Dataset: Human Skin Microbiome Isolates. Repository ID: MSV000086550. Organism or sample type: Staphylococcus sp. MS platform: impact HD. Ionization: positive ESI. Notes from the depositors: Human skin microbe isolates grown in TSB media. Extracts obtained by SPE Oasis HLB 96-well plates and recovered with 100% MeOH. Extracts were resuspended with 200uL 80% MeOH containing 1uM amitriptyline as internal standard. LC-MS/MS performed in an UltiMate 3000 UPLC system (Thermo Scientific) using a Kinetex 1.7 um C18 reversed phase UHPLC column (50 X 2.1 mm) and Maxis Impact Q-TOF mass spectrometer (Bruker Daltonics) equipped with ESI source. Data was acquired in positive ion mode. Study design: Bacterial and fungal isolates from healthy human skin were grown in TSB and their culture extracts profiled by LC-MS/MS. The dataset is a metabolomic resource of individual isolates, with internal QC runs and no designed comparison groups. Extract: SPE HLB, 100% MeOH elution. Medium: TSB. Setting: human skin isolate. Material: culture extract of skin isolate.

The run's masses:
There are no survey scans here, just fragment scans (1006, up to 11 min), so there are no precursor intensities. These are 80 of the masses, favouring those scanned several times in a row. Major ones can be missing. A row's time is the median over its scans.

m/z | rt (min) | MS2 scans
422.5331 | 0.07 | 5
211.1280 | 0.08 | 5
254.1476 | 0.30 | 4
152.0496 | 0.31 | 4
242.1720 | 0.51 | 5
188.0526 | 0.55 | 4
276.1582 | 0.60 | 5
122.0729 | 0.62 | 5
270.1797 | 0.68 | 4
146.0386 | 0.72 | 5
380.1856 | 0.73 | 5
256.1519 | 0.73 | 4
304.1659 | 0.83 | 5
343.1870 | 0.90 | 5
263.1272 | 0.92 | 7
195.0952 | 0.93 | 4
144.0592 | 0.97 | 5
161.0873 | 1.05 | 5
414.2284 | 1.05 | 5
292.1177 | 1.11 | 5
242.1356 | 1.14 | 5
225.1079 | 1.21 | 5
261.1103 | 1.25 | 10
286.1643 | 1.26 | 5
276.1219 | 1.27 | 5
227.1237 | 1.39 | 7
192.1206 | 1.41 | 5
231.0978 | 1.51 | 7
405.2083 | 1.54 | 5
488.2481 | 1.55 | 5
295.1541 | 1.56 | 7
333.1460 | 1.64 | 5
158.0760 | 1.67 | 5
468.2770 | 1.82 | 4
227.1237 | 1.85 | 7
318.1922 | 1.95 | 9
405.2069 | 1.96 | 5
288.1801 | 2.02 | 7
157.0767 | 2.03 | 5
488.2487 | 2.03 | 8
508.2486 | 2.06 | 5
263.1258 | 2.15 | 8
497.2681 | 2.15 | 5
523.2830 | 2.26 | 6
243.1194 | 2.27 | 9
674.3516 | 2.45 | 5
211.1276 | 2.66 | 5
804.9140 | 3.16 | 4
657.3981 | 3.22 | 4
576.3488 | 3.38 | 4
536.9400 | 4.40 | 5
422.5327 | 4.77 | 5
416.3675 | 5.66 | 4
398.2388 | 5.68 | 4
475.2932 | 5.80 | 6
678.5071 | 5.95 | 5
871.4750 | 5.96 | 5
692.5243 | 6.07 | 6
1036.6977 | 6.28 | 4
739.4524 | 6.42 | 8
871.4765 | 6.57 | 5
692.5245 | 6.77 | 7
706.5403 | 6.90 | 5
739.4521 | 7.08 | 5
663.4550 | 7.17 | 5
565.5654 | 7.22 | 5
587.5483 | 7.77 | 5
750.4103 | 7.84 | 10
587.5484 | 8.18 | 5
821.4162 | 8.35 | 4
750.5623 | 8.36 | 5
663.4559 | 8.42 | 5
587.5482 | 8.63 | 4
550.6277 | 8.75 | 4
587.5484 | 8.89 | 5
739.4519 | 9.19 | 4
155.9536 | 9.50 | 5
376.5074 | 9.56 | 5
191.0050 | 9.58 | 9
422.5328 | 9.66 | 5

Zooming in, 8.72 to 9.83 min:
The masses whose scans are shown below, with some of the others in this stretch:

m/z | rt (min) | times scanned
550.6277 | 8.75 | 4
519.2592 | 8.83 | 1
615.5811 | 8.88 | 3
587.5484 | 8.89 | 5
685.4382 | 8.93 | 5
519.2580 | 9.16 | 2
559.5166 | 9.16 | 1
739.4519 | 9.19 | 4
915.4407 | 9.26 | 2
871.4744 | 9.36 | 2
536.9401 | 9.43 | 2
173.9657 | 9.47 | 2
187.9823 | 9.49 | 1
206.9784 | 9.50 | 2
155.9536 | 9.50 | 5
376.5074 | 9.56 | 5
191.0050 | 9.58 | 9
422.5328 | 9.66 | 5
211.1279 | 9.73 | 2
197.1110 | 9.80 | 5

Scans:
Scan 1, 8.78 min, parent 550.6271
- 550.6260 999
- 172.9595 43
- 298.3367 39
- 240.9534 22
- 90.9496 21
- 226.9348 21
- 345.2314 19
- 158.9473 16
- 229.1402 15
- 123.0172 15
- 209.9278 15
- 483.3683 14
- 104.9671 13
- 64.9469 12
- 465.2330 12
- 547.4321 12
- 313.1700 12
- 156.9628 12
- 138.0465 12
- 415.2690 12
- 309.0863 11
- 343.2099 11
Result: Likely inorganic or metal-containing ion. A better scan would help confirm this.

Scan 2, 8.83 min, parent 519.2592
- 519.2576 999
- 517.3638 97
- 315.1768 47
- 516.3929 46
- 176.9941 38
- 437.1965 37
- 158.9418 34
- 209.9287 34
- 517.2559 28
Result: Best ion formula, uncertain: C27H34F3N4O3+. A better scan would help confirm this.

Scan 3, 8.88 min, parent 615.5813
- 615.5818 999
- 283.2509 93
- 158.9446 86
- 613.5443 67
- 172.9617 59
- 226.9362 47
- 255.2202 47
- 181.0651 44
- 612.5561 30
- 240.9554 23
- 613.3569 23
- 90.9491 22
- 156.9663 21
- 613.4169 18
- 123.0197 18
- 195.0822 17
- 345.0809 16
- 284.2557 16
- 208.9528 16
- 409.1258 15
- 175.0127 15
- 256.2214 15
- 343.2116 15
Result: Best ion formula, uncertain: C38H76N2NaO2+. A better scan would help confirm this.

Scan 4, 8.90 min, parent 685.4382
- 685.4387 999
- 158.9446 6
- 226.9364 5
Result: Ion formula C42H63NaO4P+; adduct and structure open. Another ion of the same compound would help confirm this.

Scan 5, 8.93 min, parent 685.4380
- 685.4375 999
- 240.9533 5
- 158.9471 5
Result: Best ion formula, uncertain: C42H63NaO4P+. Another ion of the same compound would help confirm this.

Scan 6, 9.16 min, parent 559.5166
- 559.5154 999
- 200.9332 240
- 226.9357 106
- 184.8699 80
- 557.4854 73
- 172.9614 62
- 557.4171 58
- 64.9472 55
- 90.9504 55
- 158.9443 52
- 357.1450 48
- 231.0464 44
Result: Likely inorganic or metal-containing ion.

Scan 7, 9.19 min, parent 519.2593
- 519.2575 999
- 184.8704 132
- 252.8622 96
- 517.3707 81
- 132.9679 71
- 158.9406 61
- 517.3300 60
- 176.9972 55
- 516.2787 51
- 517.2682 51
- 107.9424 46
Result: Best ion formula, uncertain: C27H34F3N4O3+. A better scan would help confirm this.

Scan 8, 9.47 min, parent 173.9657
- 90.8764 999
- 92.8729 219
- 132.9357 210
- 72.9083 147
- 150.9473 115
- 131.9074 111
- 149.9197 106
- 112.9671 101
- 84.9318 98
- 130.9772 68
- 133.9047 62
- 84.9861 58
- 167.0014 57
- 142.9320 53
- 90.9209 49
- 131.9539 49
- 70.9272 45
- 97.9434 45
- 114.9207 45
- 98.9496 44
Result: Likely inorganic or metal-containing ion.

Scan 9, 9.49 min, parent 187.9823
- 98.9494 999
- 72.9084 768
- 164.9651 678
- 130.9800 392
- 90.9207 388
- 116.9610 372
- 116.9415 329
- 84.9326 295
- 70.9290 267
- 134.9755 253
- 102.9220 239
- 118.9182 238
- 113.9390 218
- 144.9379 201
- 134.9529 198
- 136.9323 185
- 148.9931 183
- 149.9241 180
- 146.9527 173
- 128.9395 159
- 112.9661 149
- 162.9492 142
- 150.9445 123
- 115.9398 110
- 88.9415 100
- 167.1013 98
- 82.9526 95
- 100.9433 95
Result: Likely inorganic or metal-containing ion.

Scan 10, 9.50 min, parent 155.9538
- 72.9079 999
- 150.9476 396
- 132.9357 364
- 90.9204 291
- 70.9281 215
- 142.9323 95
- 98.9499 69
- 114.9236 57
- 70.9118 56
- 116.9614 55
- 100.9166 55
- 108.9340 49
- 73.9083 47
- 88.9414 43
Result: Likely inorganic or metal-containing ion.

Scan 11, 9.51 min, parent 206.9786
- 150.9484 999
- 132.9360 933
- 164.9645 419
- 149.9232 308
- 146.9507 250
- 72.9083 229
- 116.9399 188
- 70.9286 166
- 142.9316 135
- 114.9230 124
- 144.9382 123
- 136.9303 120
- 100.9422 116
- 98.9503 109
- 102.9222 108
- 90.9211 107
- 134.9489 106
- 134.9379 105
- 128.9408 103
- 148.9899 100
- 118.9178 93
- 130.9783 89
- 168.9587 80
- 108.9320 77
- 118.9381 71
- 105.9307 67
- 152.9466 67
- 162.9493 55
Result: Likely inorganic or metal-containing ion.

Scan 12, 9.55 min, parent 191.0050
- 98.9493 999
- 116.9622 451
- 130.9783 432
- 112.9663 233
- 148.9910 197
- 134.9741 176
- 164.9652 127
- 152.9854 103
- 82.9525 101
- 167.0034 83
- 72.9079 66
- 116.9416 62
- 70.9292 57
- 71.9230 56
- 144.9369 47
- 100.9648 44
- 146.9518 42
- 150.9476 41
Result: Likely inorganic or metal-containing ion.

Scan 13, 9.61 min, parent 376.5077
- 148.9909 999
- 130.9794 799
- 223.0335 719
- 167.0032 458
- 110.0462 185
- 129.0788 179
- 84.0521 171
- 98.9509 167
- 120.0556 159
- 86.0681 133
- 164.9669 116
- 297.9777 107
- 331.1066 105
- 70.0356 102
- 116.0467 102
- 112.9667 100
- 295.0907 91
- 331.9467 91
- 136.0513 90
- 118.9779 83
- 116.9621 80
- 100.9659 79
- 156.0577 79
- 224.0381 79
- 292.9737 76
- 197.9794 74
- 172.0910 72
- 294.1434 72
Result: Likely inorganic or metal-containing ion. A better scan would help confirm this.

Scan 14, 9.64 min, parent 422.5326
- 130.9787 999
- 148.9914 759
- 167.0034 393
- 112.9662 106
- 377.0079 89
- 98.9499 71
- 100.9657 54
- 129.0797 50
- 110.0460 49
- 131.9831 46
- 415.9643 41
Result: Likely inorganic or metal-containing ion.

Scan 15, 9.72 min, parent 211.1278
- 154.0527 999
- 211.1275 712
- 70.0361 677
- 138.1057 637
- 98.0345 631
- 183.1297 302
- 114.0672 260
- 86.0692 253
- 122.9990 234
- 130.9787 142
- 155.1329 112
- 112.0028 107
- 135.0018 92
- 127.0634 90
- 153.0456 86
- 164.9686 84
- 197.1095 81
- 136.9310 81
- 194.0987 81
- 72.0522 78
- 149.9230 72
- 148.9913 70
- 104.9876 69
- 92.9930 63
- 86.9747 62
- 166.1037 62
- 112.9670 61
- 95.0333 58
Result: Low-mass fragments fit 98.0345 C3H4N3O+. Formula: undetermined. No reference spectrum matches.

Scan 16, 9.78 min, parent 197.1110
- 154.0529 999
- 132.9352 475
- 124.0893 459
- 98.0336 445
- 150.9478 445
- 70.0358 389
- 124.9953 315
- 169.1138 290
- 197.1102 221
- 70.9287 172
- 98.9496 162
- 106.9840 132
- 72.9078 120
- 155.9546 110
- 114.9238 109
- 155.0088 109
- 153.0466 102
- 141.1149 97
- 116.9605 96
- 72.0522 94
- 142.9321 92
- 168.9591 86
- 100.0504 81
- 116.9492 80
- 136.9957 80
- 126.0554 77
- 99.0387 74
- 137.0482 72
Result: Low-mass fragments fit 100.0504 C3H6N3O+. Formula: undetermined. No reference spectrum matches.

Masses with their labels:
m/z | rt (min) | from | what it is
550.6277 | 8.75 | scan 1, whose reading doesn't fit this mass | not assigned
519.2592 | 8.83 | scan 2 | tentatively C27H34F3N4O3+
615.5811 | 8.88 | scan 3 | tentatively C38H76N2NaO2+
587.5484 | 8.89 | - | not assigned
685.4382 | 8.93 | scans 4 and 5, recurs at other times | probably C42H63NaO4P+ (perhaps background, or a peak's tail)
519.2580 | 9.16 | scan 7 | tentatively C27H34F3N4O3+
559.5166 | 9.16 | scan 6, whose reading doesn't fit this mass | not assigned
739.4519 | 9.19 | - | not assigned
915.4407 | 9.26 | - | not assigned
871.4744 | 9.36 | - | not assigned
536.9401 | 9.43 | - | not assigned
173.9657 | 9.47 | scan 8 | probably an inorganic or metal-containing ion
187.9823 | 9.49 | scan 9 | probably an inorganic or metal-containing ion
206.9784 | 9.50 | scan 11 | probably an inorganic or metal-containing ion
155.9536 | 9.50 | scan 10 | probably an inorganic or metal-containing ion
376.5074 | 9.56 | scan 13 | probably an inorganic or metal-containing ion
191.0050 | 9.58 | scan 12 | probably an inorganic or metal-containing ion
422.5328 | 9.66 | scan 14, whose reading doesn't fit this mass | not assigned
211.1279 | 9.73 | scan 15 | not assigned
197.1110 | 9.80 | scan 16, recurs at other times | not assigned (perhaps background, or a peak's tail)